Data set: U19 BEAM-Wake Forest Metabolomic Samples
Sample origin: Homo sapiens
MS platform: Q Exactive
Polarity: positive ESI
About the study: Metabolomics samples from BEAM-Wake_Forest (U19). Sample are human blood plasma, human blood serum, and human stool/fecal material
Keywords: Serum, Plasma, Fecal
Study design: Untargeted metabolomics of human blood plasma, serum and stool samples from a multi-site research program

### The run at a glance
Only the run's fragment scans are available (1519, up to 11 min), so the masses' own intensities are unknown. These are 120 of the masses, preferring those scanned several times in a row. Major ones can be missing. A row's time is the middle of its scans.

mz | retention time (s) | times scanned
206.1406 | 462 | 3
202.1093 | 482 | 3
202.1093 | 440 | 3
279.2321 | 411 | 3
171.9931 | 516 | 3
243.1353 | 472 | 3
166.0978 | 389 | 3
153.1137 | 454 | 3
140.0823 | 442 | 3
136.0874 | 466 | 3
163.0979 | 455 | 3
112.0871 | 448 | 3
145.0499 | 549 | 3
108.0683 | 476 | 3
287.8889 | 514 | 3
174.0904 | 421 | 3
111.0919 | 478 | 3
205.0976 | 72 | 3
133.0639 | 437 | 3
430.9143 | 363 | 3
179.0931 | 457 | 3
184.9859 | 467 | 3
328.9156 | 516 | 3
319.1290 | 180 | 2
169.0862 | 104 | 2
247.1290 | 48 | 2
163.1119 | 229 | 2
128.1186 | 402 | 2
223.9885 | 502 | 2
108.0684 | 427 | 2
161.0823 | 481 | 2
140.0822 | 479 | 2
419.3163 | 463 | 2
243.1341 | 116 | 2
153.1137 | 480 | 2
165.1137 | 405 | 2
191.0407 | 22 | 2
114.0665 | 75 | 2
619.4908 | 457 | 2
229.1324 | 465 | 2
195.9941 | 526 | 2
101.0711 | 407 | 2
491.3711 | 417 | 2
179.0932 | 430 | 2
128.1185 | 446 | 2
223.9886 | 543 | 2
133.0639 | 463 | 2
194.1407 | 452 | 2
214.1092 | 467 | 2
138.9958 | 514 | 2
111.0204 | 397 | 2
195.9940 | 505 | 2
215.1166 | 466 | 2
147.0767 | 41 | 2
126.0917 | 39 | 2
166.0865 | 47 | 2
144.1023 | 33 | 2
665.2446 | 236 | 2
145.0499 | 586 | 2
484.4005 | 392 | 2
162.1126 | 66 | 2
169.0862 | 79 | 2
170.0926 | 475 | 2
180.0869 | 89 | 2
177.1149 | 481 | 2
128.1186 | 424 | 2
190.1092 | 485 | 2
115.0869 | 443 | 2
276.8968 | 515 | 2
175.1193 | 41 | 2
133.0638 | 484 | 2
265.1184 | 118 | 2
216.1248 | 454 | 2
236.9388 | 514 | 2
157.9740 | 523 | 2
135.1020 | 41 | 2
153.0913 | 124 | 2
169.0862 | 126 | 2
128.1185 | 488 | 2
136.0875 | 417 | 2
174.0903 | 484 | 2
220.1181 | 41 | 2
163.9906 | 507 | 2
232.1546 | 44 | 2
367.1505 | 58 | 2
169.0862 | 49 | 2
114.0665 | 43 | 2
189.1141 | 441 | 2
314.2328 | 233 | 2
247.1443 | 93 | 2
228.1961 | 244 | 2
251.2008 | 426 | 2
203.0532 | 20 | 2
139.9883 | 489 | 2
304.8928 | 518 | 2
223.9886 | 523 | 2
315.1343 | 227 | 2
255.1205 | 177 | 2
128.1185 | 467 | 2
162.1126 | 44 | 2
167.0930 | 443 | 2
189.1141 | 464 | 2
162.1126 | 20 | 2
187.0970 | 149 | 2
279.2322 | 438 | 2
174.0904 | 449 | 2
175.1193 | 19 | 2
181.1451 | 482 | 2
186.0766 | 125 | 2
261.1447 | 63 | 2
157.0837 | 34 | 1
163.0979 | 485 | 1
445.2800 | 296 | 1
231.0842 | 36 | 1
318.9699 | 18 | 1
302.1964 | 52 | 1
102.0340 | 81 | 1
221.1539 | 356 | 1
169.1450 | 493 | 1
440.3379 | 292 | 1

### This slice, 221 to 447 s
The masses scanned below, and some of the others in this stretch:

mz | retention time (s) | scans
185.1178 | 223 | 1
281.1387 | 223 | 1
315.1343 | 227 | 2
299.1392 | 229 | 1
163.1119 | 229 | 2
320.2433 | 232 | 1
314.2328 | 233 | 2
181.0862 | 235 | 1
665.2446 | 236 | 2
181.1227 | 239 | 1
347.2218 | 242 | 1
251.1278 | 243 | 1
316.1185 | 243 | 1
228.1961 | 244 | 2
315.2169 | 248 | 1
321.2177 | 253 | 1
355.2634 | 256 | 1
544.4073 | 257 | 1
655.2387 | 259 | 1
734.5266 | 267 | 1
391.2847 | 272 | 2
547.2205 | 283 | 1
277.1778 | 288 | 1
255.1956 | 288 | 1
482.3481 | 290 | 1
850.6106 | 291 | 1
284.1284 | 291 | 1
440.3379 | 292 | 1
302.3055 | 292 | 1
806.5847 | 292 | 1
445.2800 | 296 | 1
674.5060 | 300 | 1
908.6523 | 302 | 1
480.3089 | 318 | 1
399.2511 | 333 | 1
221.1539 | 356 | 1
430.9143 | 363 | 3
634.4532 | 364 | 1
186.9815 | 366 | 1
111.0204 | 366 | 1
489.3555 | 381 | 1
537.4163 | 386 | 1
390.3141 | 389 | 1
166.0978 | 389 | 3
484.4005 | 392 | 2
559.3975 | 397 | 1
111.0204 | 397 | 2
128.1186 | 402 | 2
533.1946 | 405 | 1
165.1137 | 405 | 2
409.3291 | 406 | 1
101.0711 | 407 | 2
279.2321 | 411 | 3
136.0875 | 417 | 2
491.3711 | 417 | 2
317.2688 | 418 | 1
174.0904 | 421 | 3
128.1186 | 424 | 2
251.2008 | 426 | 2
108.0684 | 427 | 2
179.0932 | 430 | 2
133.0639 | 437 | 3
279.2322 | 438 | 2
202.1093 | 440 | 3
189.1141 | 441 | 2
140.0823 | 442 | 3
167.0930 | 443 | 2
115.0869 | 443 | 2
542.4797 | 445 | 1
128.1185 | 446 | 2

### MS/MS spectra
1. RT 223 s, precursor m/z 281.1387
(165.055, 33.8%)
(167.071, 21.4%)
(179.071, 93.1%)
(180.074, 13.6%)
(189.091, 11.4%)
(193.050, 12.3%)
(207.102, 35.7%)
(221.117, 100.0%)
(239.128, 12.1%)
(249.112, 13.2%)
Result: Composition C15H21O5+; not identified further.
Annotated peaks: 165.055: C9H9O3+ (loss of C6H12O2) | 167.071: C9H11O3+ (loss of C6H10O2) | 179.071: C10H11O3+ (loss of C5H10O2) | 189.091: C12H13O2+ (loss of C3H8O3) | 193.050: C10H9O4+ (loss of C5H12O) | 207.102: C12H15O3+ (loss of C3H6O2) | 221.117: C13H17O3+ (loss of C2H4O2) | 239.128: C13H19O4+ (loss of C2H2O) | 249.112: C14H17O4+ (loss of CH4O)

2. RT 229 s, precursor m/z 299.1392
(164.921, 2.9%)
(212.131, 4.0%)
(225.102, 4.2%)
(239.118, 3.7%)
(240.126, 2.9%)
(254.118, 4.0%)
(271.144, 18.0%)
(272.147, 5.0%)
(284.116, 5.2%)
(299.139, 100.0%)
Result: Likely formula C17H18N2O3 ([M+H]+, ion C17H19N2O3+).
Annotated peaks: 212.131: C14H16N2+• | 225.102: C14H13N2O+ (loss of C3H6O2) | 239.118: C15H15N2O+ (loss of C2H4O2) | 240.126: C15H16N2O+• | 254.118: C16H16NO2+ (loss of CH3NO) | 271.144: C16H19N2O2+ (loss of CO) | 284.116: C16H16N2O3+• | 299.139: C17H19N2O3+ (precursor)

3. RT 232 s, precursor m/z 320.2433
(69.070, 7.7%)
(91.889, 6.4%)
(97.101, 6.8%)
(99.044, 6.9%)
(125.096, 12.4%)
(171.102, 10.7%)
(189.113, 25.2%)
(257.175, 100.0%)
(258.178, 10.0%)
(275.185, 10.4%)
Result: Likely formula C16H30O5 ([M+NH4]+, ion C16H34NO5+).
Annotated peaks: 69.070: C5H9+ | 97.101: C7H13+ | 99.044: C5H7O2+ | 125.096: C8H13O+ | 171.102: C9H15O3+ | 189.113: C9H17O4+ (loss of C7H17NO) | 257.175: C14H25O4+ | 275.185: C14H27O5+ (loss of C2H7N)

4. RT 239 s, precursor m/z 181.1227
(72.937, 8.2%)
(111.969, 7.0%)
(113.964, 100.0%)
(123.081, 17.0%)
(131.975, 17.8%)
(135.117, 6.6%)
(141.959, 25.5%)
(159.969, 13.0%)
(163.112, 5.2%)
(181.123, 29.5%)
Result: Ion formula probably C11H17O2+. This ion alone may not settle the call. Some main peaks are unassigned, so the spectrum may be mixed.

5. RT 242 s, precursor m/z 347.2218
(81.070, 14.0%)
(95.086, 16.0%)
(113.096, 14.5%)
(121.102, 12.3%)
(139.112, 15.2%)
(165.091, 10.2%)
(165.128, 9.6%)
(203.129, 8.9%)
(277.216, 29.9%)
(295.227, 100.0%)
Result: Likely formula C21H30O4 ([M+H]+, ion C21H31O4+).
Annotated peaks: 81.070: C6H9+ | 95.086: C7H11+ | 113.096: C7H13O+ | 121.102: C9H13+ | 139.112: C9H15O+ | 165.091: C10H13O2+ (loss of C11H18O2) | 165.128: C11H17O+ (loss of C10H14O3) | 203.129: C10H19O4+ (loss of C11H12) | 277.216: C18H29O2+ (loss of C3H2O2)

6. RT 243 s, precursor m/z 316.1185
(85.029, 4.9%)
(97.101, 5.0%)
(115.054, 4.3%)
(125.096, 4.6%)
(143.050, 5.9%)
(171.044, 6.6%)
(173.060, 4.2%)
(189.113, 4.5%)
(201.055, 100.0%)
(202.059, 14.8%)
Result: Composition C17H18NO5+; not identified further.
Annotated peaks: 85.029: C4H5O2+ | 97.101: C7H13+ | 115.054: C9H7+ | 125.096: C8H13O+ (loss of C9H5NO4) | 143.050: C10H7O+ (loss of C7H11NO4) | 171.044: C11H7O2+ (loss of C6H11NO3) | 173.060: C11H9O2+ (loss of C6H9NO3) | 201.055: C12H9O3+ (loss of C5H9NO2)

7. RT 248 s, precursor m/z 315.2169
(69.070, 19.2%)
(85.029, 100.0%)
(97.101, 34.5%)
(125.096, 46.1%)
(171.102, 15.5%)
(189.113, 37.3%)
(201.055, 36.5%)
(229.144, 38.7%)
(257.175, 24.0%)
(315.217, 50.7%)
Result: Ion formula probably C17H31O5+.
Annotated peaks: 69.070: C5H9+ | 85.029: C4H5O2+ | 97.101: C7H13+ | 125.096: C8H13O+ (loss of C9H18O4) | 171.102: C9H15O3+ (loss of C8H16O2) | 189.113: C9H17O4+ (loss of C8H14O) | 229.144: C12H21O4+ (loss of C5H10O) | 257.175: C14H25O4+ (loss of C3H6O) | 315.217: C17H31O5+ (precursor)

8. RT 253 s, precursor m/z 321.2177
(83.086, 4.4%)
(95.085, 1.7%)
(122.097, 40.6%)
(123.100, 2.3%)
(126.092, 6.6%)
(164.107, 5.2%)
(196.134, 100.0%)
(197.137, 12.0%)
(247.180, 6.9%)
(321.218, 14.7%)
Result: Likely formula C18H28N2O3 ([M+H]+, ion C18H29N2O3+).
Annotated peaks: 83.086: C6H11+ | 122.097: C8H12N+ (loss of C10H17NO3) | 126.092: C7H12NO+ (loss of C11H17NO2) | 164.107: C10H14NO+ (loss of C8H15NO2) | 196.134: C11H18NO2+ (loss of C7H11NO) | 247.180: C15H23N2O+ (loss of C3H6O2) | 321.218: C18H29N2O3+ (precursor)

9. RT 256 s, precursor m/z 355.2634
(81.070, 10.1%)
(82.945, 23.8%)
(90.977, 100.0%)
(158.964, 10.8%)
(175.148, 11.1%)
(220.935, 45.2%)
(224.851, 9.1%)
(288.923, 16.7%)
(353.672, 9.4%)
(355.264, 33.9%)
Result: Composition C24H35O2+; not identified further. A better scan would help confirm this. Some main peaks are unassigned, so the spectrum may be mixed.

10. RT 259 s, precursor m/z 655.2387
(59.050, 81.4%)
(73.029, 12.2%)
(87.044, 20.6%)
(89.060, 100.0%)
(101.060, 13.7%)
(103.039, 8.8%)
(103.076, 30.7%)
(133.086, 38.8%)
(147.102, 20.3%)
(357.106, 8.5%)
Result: Fragments with one fitting formula: 147.102 C7H15O3+, 133.086 C6H13O3+, 103.076 C5H11O2+, 103.039 C4H7O3+, 101.060 C5H9O2+, 89.060 C4H9O2+, 87.044 C4H7O2+, 73.029 C3H5O2+, 59.050 C3H7O+. No formula scored well. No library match.

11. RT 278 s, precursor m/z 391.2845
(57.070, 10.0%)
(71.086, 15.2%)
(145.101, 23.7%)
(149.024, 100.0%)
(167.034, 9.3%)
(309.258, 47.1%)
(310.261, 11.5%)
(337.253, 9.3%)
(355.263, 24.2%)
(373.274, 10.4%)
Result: [M+H]+ of C24H38O4; probably 12-Ketolithocholic acid, CC(CCC(=O)O)C1CCC2C3CCC4CC(O)CCC4(C)C3CC(=O)C12C or a near isomer. Likely class: Steroids and steroid derivatives.
Candidates for C24H38O4 [M+H]+, with the chance of each: 0.29 12-Ketolithocholic acid, CC(CCC(=O)O)C1CCC2C3CCC4CC(O)CCC4(C)C3CC(=O)C12C | 0.12 3beta-Hydroxy-11-oxo-5beta-cholan-24-oic Acid, CC(CCC(=O)O)C1CCC2C3CCC4CC(O)CCC4(C)C3C(=O)CC12C | 0.06 3alpha,7beta-Dihydroxy-5beta-chol-22-en-24-oic Acid, CC(C=CC(=O)O)C1CCC2C3C(O)CC4CC(O)CCC4(C)C3CCC12C | 0.05 7beta-Hydroxy-12-oxo-5beta-cholan-24-oic Acid, CC(CCC(=O)O)C1CCC2C3C(O)CC4CCCCC4(C)C3CC(=O)C12C | 0.48 none of these
Annotated peaks: 57.070: C4H9+ | 71.086: C5H11+ | 145.101: C11H13+ | 149.024: C8H5O3+ | 167.034: C8H7O4+ | 309.258: C23H33+ | 337.253: C24H33O+ (loss of 3 H2O) | 355.263: C24H35O2+ (loss of 2 H2O) | 373.274: C24H37O3+ (loss of H2O)

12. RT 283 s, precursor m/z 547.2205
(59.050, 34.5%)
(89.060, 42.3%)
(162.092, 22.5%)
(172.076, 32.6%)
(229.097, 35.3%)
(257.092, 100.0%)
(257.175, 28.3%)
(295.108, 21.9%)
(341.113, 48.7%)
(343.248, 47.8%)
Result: Fragments with one fitting formula: 89.060 C4H9O2+, 59.050 C3H7O+. Candidate ion formulas, none certain: C24H36N4NaO7S+, score 0.48. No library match.

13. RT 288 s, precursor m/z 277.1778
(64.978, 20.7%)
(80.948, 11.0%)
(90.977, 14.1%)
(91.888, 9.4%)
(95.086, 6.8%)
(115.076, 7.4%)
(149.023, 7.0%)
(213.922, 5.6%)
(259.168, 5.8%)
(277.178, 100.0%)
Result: Composition C15H26NaO3+; not identified further. This ion alone may not settle the call.

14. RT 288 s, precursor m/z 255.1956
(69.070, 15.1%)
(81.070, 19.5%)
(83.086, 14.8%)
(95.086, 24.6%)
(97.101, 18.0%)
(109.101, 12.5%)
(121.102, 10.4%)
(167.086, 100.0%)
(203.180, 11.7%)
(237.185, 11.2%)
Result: Composition C15H27O3+; not identified further.
Annotated peaks: 69.070: C5H9+ (loss of C10H18O3) | 81.070: C6H9+ (loss of C9H18O3) | 83.086: C6H11+ (loss of C9H16O3) | 95.086: C7H11+ (loss of C8H16O3) | 97.101: C7H13+ (loss of C8H14O3) | 109.101: C8H13+ (loss of C7H14O3) | 121.102: C9H13+ (loss of C6H14O3) | 237.185: C15H25O2+ (loss of H2O)

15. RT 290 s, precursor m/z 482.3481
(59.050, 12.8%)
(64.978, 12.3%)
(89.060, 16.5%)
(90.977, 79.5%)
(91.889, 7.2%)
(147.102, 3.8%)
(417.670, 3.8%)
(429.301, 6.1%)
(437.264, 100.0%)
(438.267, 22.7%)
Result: Composition C27H48NO6+; not identified further. A better scan would help confirm this. Some main peaks are unassigned, so the spectrum may be mixed.

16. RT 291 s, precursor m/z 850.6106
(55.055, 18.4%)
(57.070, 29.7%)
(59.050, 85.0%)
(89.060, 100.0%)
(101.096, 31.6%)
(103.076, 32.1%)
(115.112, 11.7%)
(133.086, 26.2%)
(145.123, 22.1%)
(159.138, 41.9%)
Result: Ion formula probably C41H88NO16+. Likely class: Organooxygen compounds.
Annotated peaks: 55.055: C4H7+ | 57.070: C4H9+ | 59.050: C3H7O+ | 89.060: C4H9O2+ | 101.096: C6H13O+ | 103.076: C5H11O2+ | 115.112: C7H15O+ | 133.086: C6H13O3+ | 145.123: C8H17O2+ | 159.138: C9H19O2+

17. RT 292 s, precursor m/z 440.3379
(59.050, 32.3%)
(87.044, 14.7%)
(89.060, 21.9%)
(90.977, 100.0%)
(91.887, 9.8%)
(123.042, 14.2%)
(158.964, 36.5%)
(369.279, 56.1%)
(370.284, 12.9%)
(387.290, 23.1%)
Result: Ion formula probably C25H46NO5+. A better scan would help confirm this.

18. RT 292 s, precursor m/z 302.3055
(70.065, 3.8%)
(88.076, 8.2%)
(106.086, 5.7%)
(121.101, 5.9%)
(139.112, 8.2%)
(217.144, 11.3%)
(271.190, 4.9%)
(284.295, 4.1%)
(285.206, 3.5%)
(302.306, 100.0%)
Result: Composition C18H40NO2+; not identified further.
Annotated peaks: 121.101: C9H13+ | 139.112: C9H15O+ | 284.295: C18H38NO+ (loss of H2O) | 302.306: C18H40NO2+ (precursor)

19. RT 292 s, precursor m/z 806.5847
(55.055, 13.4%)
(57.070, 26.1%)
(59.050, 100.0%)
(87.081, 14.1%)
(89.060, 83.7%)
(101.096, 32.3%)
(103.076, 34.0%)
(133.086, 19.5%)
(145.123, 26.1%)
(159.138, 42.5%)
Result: Likely formula C39H80O15 ([M+NH4]+, ion C39H84NO15+). Likely class: Organooxygen compounds.
Annotated peaks: 55.055: C4H7+ | 57.070: C4H9+ | 59.050: C3H7O+ | 87.081: C5H11O+ | 89.060: C4H9O2+ | 101.096: C6H13O+ | 103.076: C5H11O2+ | 133.086: C6H13O3+ | 145.123: C8H17O2+ | 159.138: C9H19O2+

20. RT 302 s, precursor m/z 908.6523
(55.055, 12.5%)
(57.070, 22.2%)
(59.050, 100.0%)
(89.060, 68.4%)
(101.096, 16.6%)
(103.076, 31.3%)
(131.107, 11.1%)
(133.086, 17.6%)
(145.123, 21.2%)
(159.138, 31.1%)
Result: Likely formula C44H90O17 ([M+NH4]+, ion C44H94NO17+). Likely class: Organooxygen compounds.
Annotated peaks: 55.055: C4H7+ | 57.070: C4H9+ | 59.050: C3H7O+ | 89.060: C4H9O2+ | 101.096: C6H13O+ | 103.076: C5H11O2+ | 131.107: C7H15O2+ | 133.086: C6H13O3+ | 145.123: C8H17O2+ | 159.138: C9H19O2+

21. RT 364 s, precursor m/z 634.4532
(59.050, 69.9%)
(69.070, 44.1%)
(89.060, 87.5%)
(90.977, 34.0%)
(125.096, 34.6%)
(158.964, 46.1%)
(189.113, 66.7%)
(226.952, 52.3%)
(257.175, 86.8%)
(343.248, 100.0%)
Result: Likely formula C33H60O10 ([M+NH4]+, ion C33H64NO10+).
Annotated peaks: 59.050: C3H7O+ | 69.070: C5H9+ | 89.060: C4H9O2+ | 125.096: C8H13O+ | 189.113: C9H17O4+ | 257.175: C14H25O4+ | 343.248: C19H35O5+

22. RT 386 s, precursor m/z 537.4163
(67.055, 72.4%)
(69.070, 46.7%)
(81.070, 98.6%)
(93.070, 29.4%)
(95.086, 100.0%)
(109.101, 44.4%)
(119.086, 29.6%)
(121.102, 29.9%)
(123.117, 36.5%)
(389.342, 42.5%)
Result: Candidate ion formulas, none certain: C32H57O6+, score 0.71. If right, neutral C32H56O6, [M+H]+. Assuming C32H57O6+: assigned product ions: 389.342 C26H45O2+, 123.117 C9H15+, 121.102 C9H13+, 119.086 C9H11+, 109.101 C8H13+, 95.086 C7H11+, 93.070 C7H9+, 81.070 C6H9+, 69.070 C5H9+, 67.055 C5H7+. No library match. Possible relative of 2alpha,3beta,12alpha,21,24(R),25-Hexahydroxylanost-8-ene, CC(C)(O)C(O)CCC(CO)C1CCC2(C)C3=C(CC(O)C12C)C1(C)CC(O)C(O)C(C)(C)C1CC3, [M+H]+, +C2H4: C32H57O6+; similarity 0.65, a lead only.

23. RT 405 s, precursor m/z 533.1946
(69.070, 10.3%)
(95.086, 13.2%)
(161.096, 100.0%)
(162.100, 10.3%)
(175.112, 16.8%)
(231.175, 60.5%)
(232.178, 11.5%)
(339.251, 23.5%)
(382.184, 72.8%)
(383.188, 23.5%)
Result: Fragments with one fitting formula: 95.086 C7H11+, 69.070 C5H9+. No formula scored well. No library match.

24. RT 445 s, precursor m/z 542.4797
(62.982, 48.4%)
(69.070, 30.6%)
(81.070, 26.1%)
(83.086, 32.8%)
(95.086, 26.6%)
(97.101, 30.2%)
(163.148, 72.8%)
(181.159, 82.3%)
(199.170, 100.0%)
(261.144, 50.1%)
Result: Fragments with one fitting formula: 163.148 C12H19+, 97.101 C7H13+, 95.086 C7H11+, 83.086 C6H11+, 81.070 C6H9+, 69.070 C5H9+. Candidate ion formulas, none certain: C32H64NO5+, score 0.26. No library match.

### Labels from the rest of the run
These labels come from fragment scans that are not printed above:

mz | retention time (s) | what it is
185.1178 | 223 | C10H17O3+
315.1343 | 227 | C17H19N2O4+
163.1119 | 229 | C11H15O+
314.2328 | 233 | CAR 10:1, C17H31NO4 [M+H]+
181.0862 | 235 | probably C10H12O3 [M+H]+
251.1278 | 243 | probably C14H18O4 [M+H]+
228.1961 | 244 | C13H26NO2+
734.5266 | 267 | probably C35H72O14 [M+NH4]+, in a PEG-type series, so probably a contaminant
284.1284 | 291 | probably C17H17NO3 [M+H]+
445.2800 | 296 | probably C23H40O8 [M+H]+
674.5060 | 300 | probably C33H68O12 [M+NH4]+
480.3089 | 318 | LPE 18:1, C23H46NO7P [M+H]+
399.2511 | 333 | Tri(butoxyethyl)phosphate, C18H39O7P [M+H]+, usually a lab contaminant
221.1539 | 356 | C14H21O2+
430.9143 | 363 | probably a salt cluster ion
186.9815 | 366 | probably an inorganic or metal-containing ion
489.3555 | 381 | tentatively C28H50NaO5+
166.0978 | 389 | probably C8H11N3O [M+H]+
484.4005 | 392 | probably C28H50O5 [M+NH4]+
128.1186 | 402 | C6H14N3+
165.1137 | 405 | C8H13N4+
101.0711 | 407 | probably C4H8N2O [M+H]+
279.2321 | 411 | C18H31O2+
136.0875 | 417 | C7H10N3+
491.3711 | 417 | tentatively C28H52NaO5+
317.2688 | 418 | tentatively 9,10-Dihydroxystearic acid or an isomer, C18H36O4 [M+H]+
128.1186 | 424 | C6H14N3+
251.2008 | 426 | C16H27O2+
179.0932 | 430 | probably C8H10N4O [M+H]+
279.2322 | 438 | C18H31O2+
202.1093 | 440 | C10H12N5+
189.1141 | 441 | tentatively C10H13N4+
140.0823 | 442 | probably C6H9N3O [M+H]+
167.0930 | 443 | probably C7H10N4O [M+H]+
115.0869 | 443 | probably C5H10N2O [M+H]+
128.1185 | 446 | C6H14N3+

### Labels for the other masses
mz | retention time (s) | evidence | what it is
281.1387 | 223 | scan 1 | C15H21O5+
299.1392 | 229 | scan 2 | probably C17H18N2O3 [M+H]+
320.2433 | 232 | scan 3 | probably C16H30O5 [M+NH4]+
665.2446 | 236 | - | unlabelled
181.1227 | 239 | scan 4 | tentatively C11H17O2+ (the spectrum may be mixed)
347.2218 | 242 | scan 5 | probably C21H30O4 [M+H]+
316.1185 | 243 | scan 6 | C17H18NO5+
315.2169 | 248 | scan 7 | tentatively C17H31O5+
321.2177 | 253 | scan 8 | probably C18H28N2O3 [M+H]+
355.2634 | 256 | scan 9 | probably C24H35O2+ (the spectrum may be mixed)
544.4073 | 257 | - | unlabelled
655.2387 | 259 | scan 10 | unlabelled
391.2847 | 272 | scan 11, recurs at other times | likely 12-Ketolithocholic acid or an isomer, C24H38O4 [M+H]+ (perhaps background, or a peak's tail)
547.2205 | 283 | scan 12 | unlabelled
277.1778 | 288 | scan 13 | probably C15H26NaO3+
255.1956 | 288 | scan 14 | C15H27O3+
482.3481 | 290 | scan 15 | probably C27H48NO6+ (the spectrum may be mixed)
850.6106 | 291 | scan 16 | tentatively C41H88NO16+
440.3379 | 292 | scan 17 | tentatively C25H46NO5+
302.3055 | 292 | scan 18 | C18H40NO2+
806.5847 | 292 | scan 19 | probably C39H80O15 [M+NH4]+
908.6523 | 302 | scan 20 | probably C44H90O17 [M+NH4]+, in a PEG-type series, so probably a contaminant
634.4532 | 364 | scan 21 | probably C33H60O10 [M+NH4]+
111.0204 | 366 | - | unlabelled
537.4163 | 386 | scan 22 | unlabelled
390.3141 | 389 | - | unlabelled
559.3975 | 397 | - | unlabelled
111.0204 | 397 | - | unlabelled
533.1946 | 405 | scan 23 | unlabelled
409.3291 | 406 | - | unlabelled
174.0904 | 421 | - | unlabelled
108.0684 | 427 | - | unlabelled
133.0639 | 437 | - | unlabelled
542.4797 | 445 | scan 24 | unlabelled